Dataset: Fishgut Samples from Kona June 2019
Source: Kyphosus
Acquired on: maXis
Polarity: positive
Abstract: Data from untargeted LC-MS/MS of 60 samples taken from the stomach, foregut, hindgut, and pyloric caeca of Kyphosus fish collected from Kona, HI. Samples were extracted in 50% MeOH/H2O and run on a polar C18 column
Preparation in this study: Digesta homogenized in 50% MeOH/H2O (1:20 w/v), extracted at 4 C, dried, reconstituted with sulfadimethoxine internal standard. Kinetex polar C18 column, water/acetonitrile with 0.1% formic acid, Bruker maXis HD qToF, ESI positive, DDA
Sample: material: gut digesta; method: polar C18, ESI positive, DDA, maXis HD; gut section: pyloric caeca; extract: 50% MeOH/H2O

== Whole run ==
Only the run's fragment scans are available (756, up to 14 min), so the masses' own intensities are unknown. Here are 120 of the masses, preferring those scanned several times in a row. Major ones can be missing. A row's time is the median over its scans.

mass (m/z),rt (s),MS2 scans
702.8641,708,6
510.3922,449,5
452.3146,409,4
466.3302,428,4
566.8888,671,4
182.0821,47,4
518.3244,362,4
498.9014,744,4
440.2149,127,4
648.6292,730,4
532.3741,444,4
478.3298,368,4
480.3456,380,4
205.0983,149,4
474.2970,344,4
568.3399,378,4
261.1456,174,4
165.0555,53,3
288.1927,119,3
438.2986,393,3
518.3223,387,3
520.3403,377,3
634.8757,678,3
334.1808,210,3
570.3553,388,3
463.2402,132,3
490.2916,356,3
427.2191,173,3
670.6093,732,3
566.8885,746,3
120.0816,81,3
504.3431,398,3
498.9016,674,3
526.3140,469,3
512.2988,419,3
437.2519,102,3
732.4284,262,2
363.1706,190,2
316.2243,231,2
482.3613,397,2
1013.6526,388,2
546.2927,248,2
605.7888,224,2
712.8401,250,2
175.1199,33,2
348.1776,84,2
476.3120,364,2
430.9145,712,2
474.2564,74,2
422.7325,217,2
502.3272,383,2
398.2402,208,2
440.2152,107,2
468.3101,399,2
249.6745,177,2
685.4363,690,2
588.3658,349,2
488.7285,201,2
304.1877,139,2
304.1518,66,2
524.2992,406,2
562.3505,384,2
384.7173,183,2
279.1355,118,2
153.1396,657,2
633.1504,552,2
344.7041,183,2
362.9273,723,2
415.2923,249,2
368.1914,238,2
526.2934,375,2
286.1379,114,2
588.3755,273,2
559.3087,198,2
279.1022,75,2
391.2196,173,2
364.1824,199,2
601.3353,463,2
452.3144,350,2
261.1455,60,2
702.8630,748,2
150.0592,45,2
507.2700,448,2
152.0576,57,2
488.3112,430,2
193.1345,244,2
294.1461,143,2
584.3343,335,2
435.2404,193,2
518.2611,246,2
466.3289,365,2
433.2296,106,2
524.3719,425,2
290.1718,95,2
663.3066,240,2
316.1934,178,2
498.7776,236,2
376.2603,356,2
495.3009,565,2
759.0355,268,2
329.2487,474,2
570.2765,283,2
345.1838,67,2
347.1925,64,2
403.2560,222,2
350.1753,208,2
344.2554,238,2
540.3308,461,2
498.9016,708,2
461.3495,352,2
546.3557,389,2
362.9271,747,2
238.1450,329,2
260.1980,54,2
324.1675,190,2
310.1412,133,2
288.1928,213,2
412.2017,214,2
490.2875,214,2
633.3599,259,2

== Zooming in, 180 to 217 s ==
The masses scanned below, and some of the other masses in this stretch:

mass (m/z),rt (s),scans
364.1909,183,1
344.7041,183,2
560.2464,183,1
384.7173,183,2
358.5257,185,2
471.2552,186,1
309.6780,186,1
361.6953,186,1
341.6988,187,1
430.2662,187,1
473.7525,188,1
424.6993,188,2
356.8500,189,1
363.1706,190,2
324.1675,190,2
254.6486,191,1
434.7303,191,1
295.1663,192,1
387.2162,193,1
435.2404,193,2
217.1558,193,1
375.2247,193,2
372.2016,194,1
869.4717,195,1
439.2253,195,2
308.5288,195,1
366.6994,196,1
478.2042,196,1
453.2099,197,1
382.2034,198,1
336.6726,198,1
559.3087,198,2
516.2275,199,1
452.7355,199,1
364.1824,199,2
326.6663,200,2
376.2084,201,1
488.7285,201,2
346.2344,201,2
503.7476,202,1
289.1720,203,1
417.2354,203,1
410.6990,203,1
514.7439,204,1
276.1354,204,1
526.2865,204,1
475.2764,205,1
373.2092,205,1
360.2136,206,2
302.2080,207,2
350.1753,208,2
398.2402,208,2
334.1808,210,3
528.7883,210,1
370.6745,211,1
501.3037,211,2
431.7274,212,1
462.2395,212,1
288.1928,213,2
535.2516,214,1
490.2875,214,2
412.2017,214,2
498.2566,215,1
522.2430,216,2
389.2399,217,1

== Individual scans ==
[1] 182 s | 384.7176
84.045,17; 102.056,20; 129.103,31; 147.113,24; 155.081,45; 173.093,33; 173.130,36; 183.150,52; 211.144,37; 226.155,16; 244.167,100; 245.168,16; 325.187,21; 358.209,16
By mass alone: 173.093 C7H13N2O3+, 147.113 C6H15N2O2+, 102.056 C4H8NO2+, 84.045 C4H6NO+. Possible markers: 84.045 (glutamate or glutamine fragment). No confident formula. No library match.

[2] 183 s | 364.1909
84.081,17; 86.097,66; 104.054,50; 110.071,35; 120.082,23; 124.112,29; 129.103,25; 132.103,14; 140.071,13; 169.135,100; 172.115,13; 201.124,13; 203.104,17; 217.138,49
Fragments: 169.135 C9H17N2O+, 86.097 C5H12N+. Ion C15H30N3O5S+, likely [M+H]+ of C15H29N3O5S; structure open.

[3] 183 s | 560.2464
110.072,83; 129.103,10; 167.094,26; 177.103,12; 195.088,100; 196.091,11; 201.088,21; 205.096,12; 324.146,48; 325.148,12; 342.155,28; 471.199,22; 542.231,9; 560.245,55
No confident formula. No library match.

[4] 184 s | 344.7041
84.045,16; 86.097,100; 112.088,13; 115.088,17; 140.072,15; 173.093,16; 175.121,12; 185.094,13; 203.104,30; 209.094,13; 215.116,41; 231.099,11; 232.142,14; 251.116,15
By mass alone: 115.088 C5H11N2O+, 86.097 C5H12N+, 84.045 C4H6NO+. Possible markers: 86.097 (leucine or isoleucine immonium), 84.045 (glutamate or glutamine fragment). No confident formula. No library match.

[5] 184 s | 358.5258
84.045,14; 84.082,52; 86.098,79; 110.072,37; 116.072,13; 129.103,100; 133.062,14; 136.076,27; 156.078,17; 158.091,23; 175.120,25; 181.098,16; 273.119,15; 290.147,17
By mass alone: 116.072 C5H10NO2+, 86.098 C5H12N+, 84.082 C5H10N+, 84.045 C4H6NO+. Possible markers: 86.098 (leucine or isoleucine immonium), 84.082 (lysine or pipecolate immonium). No confident formula. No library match.

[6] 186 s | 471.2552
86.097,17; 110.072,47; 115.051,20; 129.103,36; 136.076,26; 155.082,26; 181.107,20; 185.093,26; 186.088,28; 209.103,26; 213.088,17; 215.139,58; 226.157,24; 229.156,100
By mass alone: 115.051 C4H7N2O2+, 86.097 C5H12N+. Possible markers: 86.097 (leucine or isoleucine immonium). No confident formula. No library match.

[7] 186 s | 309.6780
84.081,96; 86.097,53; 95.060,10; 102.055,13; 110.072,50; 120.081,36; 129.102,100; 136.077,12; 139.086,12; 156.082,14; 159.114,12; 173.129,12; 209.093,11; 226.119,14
By mass alone: 102.055 C4H8NO2+, 86.097 C5H12N+, 84.081 C5H10N+. Possible markers: 86.097 (leucine or isoleucine immonium), 84.081 (lysine or pipecolate immonium). No confident formula. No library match.

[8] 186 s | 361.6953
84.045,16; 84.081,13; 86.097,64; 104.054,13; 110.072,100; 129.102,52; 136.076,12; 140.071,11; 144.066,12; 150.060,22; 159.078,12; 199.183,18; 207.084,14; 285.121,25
By mass alone: 144.066 C6H10NO3+, 110.072 C5H8N3+, 86.097 C5H12N+, 84.081 C5H10N+, 84.045 C4H6NO+. Possible markers: 110.072 (histidine immonium), 86.097 (leucine or isoleucine immonium), 84.045 (glutamate or glutamine fragment). No confident formula. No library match.

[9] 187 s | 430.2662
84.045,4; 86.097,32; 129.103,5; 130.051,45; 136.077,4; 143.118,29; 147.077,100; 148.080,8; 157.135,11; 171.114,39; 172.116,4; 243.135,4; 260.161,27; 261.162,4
Ion C19H36N5O6+, likely [M+H]+ of C19H35N5O6; structure open.
Structure candidates for C19H35N5O6 [M+H]+, most likely first: CC(C)CC(NC(=O)C(NC(=O)C(C)N)C(C)C)C(=O)NC(CCC(N)=O)C(=O)O (in silico), p=9% | CCC(C)C(NC(=O)C(NC(=O)C(C)N)C(C)C)C(=O)NC(CCC(N)=O)C(=O)O (in silico), p=3% | none of these, p=88%

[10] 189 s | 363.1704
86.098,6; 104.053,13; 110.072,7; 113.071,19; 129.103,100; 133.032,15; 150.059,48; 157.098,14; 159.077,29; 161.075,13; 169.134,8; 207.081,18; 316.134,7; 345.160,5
Assigned ions: 207.081 C7H15N2O3S+, 159.077 C6H11N2O3+, 157.098 C7H13N2O2+, 150.059 C5H12NO2S+, 133.032 C5H9O2S+, 113.071 C5H9N2O+. Ion C14H27N4O5S+, likely [M+H]+ of C14H26N4O5S; structure open.
Structure candidates for C14H26N4O5S [M+H]+, most likely first: CSCCC(NC(=O)CNC(=O)C(NC(=O)CN)C(C)C)C(=O)O (in silico), p=17% | none of these, p=83%

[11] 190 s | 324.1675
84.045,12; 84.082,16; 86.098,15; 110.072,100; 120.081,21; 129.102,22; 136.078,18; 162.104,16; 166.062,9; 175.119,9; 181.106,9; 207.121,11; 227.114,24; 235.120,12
[M+H]+ of C14H21N5O4; probably CC(NC(=O)C(Cc1cnc[nH]1)NC(=O)C1CCCN1)C(=O)O or a near isomer.

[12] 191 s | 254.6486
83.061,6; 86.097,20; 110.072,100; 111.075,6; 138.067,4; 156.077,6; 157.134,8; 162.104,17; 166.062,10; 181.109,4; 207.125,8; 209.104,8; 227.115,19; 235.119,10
No confident formula. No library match.

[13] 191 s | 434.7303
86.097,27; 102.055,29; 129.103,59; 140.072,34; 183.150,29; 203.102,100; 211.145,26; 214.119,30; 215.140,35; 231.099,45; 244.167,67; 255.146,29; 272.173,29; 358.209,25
By mass alone: 140.072 C7H10NO2+, 102.055 C4H8NO2+, 86.097 C5H12N+. Possible markers: 86.097 (leucine or isoleucine immonium). No confident formula. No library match.

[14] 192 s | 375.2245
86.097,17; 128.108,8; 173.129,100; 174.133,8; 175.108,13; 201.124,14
Ion C16H31N4O6+, likely [M+H]+ of C16H30N4O6; structure open.

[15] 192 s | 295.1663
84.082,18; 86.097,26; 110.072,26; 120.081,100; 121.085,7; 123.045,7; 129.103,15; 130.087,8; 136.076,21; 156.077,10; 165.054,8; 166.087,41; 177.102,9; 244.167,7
Peaks explained: 166.087 C9H12NO2+, 136.076 C8H10NO+, 86.097 C5H12N+. Ion formula C15H23N2O4+; adduct and structure open. Likely class: Carboxylic acids and derivatives.

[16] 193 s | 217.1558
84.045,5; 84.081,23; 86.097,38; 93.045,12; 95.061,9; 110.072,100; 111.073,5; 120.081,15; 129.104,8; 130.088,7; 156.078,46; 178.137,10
By mass alone: 86.097 C5H12N+, 84.081 C5H10N+, 84.045 C4H6NO+. Possible markers: 86.097 (leucine or isoleucine immonium), 84.081 (lysine or pipecolate immonium). No confident formula. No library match.

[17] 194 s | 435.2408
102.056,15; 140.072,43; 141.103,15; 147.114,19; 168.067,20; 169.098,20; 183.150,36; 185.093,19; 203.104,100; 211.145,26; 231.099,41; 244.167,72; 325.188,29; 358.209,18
Likely magnesium adduct ion: MgC15H38N3O8Na+.

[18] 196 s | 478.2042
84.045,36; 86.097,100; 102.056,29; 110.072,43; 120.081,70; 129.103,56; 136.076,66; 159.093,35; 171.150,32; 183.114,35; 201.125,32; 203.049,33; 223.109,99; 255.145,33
By mass alone: 102.056 C4H8NO2+, 86.097 C5H12N+, 84.045 C4H6NO+. Possible markers: 86.097 (leucine or isoleucine immonium), 84.045 (glutamate or glutamine fragment). Candidate ion formulas, none certain: C19H32N3O11+ 0.13. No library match.

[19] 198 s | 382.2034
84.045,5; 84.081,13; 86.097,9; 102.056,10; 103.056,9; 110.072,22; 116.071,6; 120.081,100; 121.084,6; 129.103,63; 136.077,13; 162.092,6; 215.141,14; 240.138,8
By mass alone: 116.071 C5H10NO2+, 103.056 C8H7+, 102.056 C4H8NO2+, 86.097 C5H12N+, 84.081 C5H10N+. No confident formula. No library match.

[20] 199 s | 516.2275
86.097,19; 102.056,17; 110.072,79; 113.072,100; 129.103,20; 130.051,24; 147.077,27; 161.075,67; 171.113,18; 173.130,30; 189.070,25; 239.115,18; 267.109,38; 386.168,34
By mass alone: 147.077 C5H11N2O3+, 130.051 C5H8NO3+, 113.072 C5H9N2O+, 102.056 C4H8NO2+, 86.097 C5H12N+. Possible markers: 86.097 (leucine or isoleucine immonium). No confident formula. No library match.

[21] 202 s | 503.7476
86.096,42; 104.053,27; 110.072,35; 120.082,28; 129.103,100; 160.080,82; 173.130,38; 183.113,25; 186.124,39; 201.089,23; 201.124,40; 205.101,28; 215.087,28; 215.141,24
By mass alone: 110.072 C5H8N3+, 86.096 C5H12N+. Possible markers: 110.072 (histidine immonium), 86.096 (leucine or isoleucine immonium). No confident formula. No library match.

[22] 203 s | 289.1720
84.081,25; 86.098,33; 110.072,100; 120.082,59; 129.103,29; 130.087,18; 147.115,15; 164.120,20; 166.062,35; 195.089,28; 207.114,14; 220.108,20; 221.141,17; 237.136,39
By mass alone: 86.098 C5H12N+, 84.081 C5H10N+. Possible markers: 86.098 (leucine or isoleucine immonium), 84.081 (lysine or pipecolate immonium). No confident formula. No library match.

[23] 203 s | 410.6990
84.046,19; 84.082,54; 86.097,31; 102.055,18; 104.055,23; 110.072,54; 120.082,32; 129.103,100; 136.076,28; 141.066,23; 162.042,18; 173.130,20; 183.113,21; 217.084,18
By mass alone: 102.055 C4H8NO2+, 86.097 C5H12N+, 84.082 C5H10N+, 84.046 C4H6NO+. Possible markers: 86.097 (leucine or isoleucine immonium), 84.082 (lysine or pipecolate immonium), 84.046 (glutamate or glutamine fragment). No confident formula. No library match.

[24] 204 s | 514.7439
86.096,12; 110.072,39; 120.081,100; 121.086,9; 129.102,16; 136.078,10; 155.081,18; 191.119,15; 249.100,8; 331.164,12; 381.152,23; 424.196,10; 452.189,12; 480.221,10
By mass alone: 136.078 C8H10NO+, 86.096 C5H12N+. No confident formula. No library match.

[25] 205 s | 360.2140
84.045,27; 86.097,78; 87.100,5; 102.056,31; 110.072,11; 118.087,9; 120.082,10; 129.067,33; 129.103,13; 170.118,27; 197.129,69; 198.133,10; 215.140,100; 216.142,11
Ion C16H30N3O6+, likely [M+H]+ of C16H29N3O6; structure open.
Structure candidates for C16H29N3O6 [M+H]+, most likely first: Glu-Ile-Val, CCC(C)C(NC(=O)C(N)CCC(=O)O)C(=O)NC(C(=O)O)C(C)C, p=12% | Glu-Leu-Val, CC(C)CC(NC(=O)C(N)CCC(=O)O)C(=O)NC(C(=O)O)C(C)C, p=8% | none of these, p=80%

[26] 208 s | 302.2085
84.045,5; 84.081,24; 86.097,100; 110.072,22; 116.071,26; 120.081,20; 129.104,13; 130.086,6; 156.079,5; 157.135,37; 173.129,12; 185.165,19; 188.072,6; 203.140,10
Ion C14H28N3O4+, likely [M+H]+ of C14H27N3O4; structure open.
Structure candidates for C14H27N3O4 [M+H]+, most likely first: Ala-Leu-Val, CC(C)CC(NC(=O)C(C)N)C(=O)NC(C(=O)O)C(C)C, p=12% | Ala-Ile-Val, CCC(C)C(NC(=O)C(C)N)C(=O)NC(C(=O)O)C(C)C, p=11% | Leu-Ala-Val, CC(C)CC(N)C(=O)NC(C)C(=O)NC(C(=O)O)C(C)C, p=3% | none of these, p=74%

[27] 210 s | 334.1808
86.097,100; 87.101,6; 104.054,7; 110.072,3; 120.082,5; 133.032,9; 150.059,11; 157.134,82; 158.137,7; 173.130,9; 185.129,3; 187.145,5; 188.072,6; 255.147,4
Assigned product ions: 173.130 C8H17N2O2+, 157.134 C8H17N2O+, 150.059 C5H12NO2S+, 133.032 C5H9O2S+, 104.054 C4H10NS+, 86.097 C5H12N+. Ion C14H28N3O4S+, likely [M+H]+ of C14H27N3O4S; structure open.

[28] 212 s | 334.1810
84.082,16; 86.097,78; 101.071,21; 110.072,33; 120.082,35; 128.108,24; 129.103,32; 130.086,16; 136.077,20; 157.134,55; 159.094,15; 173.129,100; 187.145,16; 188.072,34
Assigned product ions: 173.129 C8H17N2O2+, 157.134 C8H17N2O+, 128.108 C7H14NO+, 110.072 C5H8N3+, 101.071 C4H9N2O+, 86.097 C5H12N+. Ion C14H28N3O4S+, likely [M+H]+ of C14H27N3O4S; structure open.

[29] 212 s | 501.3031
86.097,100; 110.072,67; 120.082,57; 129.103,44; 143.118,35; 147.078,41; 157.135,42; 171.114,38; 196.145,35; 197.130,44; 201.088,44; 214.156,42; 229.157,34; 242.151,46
Ion formula probably C22H41N6O7+. This scan alone may not settle the call.

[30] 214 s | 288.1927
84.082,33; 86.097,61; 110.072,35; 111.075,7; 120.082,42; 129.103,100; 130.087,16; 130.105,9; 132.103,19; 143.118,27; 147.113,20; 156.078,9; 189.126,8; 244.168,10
Ion C13H26N3O4+, likely [M+H]+ of C13H25N3O4; structure open.
Structure candidates for C13H25N3O4 [M+H]+, most likely first: Gly-Val-Ile, CCC(C)C(NC(=O)C(NC(=O)CN)C(C)C)C(=O)O, p=6% | Gly-Val-Leu, CC(C)CC(NC(=O)C(NC(=O)CN)C(C)C)C(=O)O, p=4% | none of these, p=90%

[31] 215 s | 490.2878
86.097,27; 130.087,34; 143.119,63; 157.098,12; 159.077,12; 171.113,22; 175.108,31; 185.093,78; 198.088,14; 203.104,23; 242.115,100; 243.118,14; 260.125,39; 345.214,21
Assigned ions: 260.125 C10H18N3O5+, 242.115 C10H16N3O4+, 185.093 C8H13N2O3+, 143.119 C7H15N2O+. Ion C21H40N5O8+, likely [M+H]+ of C21H39N5O8; structure open.

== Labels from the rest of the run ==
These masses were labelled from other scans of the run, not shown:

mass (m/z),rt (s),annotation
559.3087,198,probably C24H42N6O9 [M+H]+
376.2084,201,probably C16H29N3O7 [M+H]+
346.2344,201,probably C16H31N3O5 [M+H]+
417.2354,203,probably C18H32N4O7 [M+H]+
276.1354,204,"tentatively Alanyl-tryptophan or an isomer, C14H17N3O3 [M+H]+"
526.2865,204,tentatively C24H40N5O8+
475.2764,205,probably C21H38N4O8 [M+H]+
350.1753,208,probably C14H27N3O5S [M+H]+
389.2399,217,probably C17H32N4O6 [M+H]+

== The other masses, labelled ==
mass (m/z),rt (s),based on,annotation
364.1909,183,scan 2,probably C15H29N3O5S [M+H]+
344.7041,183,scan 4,unknown
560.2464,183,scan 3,unknown
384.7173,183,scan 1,unknown
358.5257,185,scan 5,unknown
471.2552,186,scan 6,unknown
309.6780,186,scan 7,unknown
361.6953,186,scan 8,unknown
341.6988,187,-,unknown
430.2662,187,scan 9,probably C19H35N5O6 [M+H]+
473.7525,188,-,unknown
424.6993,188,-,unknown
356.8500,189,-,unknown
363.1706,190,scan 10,probably C14H26N4O5S [M+H]+
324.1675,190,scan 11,"likely CC(NC(=O)C(Cc1cnc[nH]1)NC(=O)C1CCCN1)C(=O)O or an isomer, C14H21N5O4 [M+H]+"
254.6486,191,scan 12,unknown
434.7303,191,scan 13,unknown
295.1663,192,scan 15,C15H23N2O4+
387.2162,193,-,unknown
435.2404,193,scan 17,probably a magnesium adduct ion
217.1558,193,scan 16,unknown
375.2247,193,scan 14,probably C16H30N4O6 [M+H]+
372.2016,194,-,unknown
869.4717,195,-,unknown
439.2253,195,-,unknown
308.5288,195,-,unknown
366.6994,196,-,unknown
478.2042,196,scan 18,unknown
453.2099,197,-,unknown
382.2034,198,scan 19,unknown
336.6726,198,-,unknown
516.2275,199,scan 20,unknown
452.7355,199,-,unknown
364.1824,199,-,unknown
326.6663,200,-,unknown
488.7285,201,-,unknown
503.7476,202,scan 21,unknown
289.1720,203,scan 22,unknown
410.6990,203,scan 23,unknown
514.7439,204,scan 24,unknown
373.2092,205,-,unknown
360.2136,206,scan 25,probably C16H29N3O6 [M+H]+
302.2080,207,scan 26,probably C14H27N3O4 [M+H]+
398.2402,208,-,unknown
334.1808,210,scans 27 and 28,probably C14H27N3O4S [M+H]+
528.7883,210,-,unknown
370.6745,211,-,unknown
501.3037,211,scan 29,tentatively C22H41N6O7+
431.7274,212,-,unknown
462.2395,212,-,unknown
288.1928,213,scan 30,probably C13H25N3O4 [M+H]+
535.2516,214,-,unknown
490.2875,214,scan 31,probably C21H39N5O8 [M+H]+
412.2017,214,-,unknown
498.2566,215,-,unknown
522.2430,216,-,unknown